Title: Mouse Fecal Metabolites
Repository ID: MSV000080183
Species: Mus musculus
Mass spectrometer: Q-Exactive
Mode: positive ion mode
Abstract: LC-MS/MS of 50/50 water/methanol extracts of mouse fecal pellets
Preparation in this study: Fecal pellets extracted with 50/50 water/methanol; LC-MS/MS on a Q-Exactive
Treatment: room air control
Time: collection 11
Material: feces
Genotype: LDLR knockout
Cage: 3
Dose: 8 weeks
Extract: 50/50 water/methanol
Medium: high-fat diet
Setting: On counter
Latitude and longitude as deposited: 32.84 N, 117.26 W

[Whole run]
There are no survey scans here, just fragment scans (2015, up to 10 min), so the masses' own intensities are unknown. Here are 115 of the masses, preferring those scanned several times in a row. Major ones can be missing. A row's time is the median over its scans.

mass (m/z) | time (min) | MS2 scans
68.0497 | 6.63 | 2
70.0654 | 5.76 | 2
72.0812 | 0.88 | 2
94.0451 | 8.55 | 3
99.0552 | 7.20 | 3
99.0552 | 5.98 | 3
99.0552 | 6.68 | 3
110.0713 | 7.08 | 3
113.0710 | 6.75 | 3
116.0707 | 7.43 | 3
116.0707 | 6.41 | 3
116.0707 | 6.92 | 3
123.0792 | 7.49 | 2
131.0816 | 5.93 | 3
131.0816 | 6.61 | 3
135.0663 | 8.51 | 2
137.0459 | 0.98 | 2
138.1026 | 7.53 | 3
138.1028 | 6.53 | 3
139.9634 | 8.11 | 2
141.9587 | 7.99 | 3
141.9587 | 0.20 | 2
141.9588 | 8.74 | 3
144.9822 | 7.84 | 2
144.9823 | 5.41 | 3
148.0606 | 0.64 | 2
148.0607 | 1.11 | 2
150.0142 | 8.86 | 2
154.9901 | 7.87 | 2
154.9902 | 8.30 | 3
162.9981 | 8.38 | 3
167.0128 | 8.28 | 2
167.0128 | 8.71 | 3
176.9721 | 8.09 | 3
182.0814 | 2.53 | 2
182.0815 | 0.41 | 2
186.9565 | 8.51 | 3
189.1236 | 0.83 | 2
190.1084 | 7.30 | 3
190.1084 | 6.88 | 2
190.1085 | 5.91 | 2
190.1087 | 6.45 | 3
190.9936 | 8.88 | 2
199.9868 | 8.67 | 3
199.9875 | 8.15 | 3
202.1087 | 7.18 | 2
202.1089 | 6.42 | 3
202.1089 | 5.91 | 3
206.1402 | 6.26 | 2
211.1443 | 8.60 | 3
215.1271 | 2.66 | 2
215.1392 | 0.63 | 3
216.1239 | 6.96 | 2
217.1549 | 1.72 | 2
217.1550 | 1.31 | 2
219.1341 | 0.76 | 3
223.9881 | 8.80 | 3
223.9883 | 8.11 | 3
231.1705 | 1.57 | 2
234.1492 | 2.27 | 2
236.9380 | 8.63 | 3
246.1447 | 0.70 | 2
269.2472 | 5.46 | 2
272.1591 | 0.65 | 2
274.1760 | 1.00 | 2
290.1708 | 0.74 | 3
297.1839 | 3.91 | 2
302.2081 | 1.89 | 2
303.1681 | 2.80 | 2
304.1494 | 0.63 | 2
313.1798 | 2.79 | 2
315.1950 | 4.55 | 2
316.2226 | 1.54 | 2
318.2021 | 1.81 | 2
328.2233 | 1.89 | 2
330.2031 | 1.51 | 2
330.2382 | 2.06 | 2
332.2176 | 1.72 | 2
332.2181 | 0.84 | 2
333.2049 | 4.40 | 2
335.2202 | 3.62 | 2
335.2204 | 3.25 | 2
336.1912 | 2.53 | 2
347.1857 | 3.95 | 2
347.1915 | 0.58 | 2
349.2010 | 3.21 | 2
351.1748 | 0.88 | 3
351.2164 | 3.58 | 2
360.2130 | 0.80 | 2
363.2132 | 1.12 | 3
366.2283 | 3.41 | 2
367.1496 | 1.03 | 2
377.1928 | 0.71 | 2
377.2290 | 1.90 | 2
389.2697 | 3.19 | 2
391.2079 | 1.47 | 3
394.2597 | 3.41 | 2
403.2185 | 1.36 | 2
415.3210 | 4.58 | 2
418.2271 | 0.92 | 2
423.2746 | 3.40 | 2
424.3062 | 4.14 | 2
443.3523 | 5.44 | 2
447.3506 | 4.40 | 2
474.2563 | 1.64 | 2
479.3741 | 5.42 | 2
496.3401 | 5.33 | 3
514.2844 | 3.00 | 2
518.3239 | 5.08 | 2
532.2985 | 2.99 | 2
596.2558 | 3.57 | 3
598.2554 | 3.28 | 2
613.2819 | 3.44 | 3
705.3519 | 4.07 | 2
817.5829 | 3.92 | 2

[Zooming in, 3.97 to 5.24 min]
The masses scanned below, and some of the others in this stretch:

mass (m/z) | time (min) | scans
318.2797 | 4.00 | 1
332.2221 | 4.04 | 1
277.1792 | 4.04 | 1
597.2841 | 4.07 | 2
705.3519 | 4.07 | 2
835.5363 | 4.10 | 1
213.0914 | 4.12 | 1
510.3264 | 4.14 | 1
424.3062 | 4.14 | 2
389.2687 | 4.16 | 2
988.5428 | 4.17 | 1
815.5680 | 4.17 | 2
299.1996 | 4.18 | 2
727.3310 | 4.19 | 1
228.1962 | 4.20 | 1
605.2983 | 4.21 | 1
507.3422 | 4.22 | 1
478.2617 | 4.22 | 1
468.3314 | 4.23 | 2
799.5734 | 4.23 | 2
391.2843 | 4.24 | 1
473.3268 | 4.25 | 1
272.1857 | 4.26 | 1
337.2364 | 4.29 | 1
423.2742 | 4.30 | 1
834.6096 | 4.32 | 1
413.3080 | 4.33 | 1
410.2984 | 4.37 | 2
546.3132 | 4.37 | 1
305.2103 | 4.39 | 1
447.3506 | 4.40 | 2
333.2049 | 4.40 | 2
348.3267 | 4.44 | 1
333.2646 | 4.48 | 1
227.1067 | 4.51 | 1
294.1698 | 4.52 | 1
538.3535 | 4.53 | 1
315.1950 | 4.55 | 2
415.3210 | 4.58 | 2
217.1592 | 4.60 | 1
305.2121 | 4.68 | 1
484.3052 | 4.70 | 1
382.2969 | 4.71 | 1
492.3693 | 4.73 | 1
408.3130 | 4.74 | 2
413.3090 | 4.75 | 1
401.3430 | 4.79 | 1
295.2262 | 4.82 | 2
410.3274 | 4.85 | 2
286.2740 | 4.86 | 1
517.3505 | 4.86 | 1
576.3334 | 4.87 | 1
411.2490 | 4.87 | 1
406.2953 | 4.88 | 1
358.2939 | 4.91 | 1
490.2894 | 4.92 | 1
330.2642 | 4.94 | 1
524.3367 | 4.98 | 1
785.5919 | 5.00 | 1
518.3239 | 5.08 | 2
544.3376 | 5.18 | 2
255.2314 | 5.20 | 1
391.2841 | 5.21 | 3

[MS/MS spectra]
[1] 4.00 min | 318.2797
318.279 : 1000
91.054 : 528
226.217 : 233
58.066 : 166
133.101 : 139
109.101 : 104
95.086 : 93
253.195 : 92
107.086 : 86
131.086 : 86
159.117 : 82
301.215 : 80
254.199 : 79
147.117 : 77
C21H36NO+; most likely C21H36NO as [M]+. No structure assigned. Likely class: Benzene and substituted derivatives.
Chance of each structure for C21H36NO [M]+:
- CC(=O)CCCCCCCCCC[N+](C)(C)Cc1ccccc1 (in silico) 0.17
- other 0.83

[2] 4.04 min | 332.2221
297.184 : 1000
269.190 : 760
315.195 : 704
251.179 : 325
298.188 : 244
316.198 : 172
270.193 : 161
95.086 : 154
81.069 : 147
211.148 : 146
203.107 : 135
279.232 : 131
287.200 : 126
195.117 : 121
C20H30NO3+; most likely C20H26O3 as [M+NH4]+. No structure assigned.

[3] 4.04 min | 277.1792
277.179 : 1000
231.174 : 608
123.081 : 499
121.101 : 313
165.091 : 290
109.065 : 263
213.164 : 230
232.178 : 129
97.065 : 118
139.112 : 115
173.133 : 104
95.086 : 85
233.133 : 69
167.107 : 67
The ion is C17H25O3+.

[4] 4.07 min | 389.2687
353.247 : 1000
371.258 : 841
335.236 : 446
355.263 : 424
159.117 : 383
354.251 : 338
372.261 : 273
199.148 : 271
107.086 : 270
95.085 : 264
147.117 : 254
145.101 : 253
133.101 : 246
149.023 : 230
The ion is C24H37O4+. Likely class: Steroids and steroid derivatives. May be an in-source fragment.

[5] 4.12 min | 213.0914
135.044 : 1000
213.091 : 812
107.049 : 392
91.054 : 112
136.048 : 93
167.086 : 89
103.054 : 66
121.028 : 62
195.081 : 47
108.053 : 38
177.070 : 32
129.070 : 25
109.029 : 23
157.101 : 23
The ion is C14H13O2+. Likely class: Stilbenes.

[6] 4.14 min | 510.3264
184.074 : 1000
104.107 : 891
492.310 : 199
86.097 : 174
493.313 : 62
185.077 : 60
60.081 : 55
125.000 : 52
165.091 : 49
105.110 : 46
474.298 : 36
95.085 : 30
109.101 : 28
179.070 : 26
Low-mass fragments fit 104.107 C5H14NO+, 86.097 C5H12N+, 60.081 C3H10N+.

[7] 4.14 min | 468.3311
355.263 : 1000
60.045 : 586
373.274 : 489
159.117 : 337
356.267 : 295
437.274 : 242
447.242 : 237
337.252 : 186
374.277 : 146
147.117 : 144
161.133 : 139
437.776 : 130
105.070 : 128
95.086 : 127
The ion is C26H46NO6+. Likely class: Steroids and steroid derivatives.

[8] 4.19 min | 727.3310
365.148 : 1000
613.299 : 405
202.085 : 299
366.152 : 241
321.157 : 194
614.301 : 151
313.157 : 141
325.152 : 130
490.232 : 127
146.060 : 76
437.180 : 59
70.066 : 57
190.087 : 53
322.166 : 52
Low-mass fragments fit 70.066 C4H8N+.

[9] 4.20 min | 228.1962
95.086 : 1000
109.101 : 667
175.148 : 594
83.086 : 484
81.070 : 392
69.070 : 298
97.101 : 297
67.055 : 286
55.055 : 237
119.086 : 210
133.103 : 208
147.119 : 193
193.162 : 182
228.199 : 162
The ion is C13H26NO2+. Likely class: Fatty Acyls.

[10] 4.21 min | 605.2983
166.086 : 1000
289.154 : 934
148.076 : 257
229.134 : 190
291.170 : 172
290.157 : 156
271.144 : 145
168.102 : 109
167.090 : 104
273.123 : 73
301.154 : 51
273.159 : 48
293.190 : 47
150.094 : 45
The ion is C33H41N4O7+. Likely class: Tetrapyrroles and derivatives.

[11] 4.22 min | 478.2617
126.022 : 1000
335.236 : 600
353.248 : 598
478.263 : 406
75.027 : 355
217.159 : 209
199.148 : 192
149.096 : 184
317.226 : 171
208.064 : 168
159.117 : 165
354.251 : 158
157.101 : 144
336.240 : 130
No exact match. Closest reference: taurohyocholic acid, CC(CCC(=O)NCCS(=O)(=O)O)C1CCC2C3C(O)C(O)C4CC(O)CCC4(C)C3CCC12C ([M+H-2H2O]+ 480.2778), shifted by -2.0157 (-H2). 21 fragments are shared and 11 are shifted. Ion formula C26H40NO5S+. The formula is firmer than the structure.

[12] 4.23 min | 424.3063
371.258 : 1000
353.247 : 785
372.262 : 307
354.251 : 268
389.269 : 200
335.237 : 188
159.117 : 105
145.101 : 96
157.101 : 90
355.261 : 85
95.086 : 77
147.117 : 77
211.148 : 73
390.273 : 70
Neutral losses: H2O + NH3 to 389.269. [M+NH4]+ of C24H38O5; probably 3-Dehydrocholic acid, CC(CCC(=O)O)C1CCC2C3C(O)CC4CC(=O)CCC4(C)C3CC(O)C12C or a near isomer. Likely class: Steroids and steroid derivatives.
Chance of each structure for C24H38O5 [M+NH4]+:
- 3-Dehydrocholic acid, CC(CCC(=O)O)C1CCC2C3C(O)CC4CC(=O)CCC4(C)C3CC(O)C12C 0.38
- other 0.62

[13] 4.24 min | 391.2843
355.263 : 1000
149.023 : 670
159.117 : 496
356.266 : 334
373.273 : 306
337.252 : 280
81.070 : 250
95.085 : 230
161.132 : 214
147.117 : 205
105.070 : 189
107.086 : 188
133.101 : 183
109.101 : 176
The ion is C24H39O4+. Likely class: Steroids and steroid derivatives.

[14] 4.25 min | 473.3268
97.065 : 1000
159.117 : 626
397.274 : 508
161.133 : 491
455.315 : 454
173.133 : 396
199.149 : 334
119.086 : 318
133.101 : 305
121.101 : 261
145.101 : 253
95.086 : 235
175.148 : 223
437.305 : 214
The ion is C29H45O5+.

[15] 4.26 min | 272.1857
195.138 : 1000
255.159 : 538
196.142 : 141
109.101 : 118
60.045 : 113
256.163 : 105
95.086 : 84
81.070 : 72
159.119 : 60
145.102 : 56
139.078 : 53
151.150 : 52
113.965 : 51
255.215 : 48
C14H26NO4+; most likely C14H22O4 as [M+NH4]+. No structure assigned.
Chance of each structure for C14H22O4 [M+NH4]+:
- CCC1(C(C)C)OC(=O)C(=C(C)OC(C)=O)C1C 0.16
- CC(C)(C)CC(C)(C)C1=CC(=O)OC1CC(=O)O 0.06
- CCC1(CC)OC(=O)C(=C(C)OC(C)=O)C1(C)C 0.05
- other 0.73

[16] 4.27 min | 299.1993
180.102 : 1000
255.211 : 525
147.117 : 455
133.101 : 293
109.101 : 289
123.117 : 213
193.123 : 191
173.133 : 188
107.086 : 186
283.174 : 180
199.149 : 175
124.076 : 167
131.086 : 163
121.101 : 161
Neutral losses: CO2 to 255.211. The ion is C20H27O2+.
Chance of each structure for C20H26O2 [M+H]+:
- CC(C=CC1=CCC2CC1C2(C)C)=CC=CC(C)=CC(=O)O 0.10
- 3,4-didehydroretinoic acid, CC(C=CC1=C(C)C=CCC1(C)C)=CC=CC(C)=CC(=O)O 0.08
- other 0.82

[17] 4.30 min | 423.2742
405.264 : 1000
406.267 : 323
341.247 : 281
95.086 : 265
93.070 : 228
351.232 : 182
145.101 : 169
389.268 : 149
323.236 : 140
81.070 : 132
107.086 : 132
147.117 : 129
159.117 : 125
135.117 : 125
C24H39O6+; most likely C24H38O6 as [M+H]+. No structure assigned.

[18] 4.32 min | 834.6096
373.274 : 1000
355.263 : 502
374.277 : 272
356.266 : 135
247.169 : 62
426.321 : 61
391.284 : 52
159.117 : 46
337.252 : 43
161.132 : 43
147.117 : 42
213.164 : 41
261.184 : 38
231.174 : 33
The ion is C48H84NO10+.

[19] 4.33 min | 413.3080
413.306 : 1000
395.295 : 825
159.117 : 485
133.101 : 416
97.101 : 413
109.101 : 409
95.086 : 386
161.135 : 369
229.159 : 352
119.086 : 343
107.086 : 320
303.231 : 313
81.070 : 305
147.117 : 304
The ion is C27H41O3+. Likely class: Steroids and steroid derivatives.

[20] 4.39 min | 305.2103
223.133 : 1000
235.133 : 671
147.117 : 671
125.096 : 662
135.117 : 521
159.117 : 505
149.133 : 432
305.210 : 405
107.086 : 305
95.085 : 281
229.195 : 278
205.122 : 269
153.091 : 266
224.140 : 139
The ion is C19H29O3+.

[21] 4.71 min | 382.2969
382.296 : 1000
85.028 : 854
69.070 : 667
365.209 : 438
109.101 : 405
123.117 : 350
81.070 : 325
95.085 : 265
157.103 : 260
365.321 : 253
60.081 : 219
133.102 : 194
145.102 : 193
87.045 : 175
Best ion formula, uncertain: C22H40NO4+. A better scan would help confirm this.

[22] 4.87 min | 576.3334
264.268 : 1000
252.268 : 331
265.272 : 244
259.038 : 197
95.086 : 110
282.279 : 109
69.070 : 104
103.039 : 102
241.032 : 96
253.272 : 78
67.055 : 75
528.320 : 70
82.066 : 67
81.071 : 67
Low-mass fragments fit 103.039 C4H7O3+, 95.086 C7H11+, 82.066 C5H8N+, 69.070 C5H9+, 67.055 C5H7+.

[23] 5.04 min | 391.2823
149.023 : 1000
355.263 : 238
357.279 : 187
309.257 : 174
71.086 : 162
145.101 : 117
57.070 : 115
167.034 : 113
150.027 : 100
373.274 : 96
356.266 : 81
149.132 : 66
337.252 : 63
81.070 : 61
Neutral losses: 2 H2O to 355.263. The ion is C24H39O4+. A better scan would help confirm this.

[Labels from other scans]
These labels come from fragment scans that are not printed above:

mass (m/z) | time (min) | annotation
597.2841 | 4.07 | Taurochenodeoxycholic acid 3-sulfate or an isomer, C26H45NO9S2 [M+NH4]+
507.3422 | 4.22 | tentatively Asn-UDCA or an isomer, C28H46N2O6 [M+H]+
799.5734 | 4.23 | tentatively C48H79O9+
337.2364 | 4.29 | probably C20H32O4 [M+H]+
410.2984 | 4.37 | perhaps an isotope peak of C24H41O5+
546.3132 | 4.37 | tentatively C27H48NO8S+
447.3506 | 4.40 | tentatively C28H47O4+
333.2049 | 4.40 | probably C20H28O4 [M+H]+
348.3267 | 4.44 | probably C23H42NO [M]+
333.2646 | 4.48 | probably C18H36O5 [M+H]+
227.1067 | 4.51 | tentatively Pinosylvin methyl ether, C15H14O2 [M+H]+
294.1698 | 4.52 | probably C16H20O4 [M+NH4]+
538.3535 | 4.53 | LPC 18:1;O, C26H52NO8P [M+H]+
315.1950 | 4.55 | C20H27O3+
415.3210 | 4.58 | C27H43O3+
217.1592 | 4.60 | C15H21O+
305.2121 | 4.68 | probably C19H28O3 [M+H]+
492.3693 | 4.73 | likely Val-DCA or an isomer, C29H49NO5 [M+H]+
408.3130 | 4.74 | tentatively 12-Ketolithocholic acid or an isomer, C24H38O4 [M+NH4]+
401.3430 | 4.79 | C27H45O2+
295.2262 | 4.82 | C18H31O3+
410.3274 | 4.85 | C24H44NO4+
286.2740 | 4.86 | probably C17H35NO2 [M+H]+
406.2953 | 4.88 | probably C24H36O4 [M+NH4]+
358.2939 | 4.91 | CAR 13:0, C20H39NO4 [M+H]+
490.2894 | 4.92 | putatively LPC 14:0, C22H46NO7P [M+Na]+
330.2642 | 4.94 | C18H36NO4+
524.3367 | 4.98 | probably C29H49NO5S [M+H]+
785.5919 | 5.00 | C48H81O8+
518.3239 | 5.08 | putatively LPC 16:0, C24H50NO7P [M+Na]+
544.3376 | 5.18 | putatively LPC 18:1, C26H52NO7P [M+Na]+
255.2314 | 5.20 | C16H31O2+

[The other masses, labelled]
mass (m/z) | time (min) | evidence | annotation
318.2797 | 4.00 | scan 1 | probably C21H36NO [M]+
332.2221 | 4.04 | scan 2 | probably C20H26O3 [M+NH4]+
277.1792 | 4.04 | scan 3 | C17H25O3+
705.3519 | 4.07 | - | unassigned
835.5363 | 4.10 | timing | probably [2M+Na]+ of the molecule that gives 424.3062 (likely 3-Dehydrocholic acid or an isomer)
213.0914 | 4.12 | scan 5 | C14H13O2+
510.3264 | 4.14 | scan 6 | unassigned
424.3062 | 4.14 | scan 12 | likely 3-Dehydrocholic acid or an isomer, C24H38O5 [M+NH4]+
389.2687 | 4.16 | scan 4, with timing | probably [M+H-H2O]+ of the molecule that gives 424.3062 (likely 3-Dehydrocholic acid or an isomer)
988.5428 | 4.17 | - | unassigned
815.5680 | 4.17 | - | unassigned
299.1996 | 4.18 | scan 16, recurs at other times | C20H27O2+ (perhaps background, or a peak's tail)
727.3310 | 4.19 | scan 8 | unassigned
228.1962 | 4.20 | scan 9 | C13H26NO2+
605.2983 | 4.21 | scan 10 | C33H41N4O7+
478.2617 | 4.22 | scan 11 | C26H40NO5S+
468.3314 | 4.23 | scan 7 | C26H46NO6+
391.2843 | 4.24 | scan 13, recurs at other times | C24H39O4+ (perhaps background, or a peak's tail)
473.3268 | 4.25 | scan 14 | C29H45O5+
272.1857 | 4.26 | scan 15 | probably C14H22O4 [M+NH4]+
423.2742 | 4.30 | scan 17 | probably C24H38O6 [M+H]+
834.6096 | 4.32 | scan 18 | C48H84NO10+
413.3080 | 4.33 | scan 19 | C27H41O3+
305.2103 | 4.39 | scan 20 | C19H29O3+
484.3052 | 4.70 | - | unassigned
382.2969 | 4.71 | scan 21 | tentatively C22H40NO4+
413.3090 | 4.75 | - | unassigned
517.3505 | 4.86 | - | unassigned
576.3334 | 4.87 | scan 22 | unassigned
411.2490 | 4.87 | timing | probably [M+Na]+ of the molecule that gives 406.2953 (C24H36O4)
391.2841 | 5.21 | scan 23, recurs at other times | probably C24H39O4+ (perhaps background, or a peak's tail)

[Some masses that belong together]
- At 4.14 min, 3 masses probably come from one molecule, likely 3-Dehydrocholic acid or an isomer (C24H38O5): 424.3062 [M+NH4]+, 389.2687 [M+H-H2O]+ and 835.5363 [2M+Na]+.
- At 4.88 min, 2 masses probably come from one molecule, C24H36O4: 406.2953 [M+NH4]+ and 411.2490 [M+Na]+.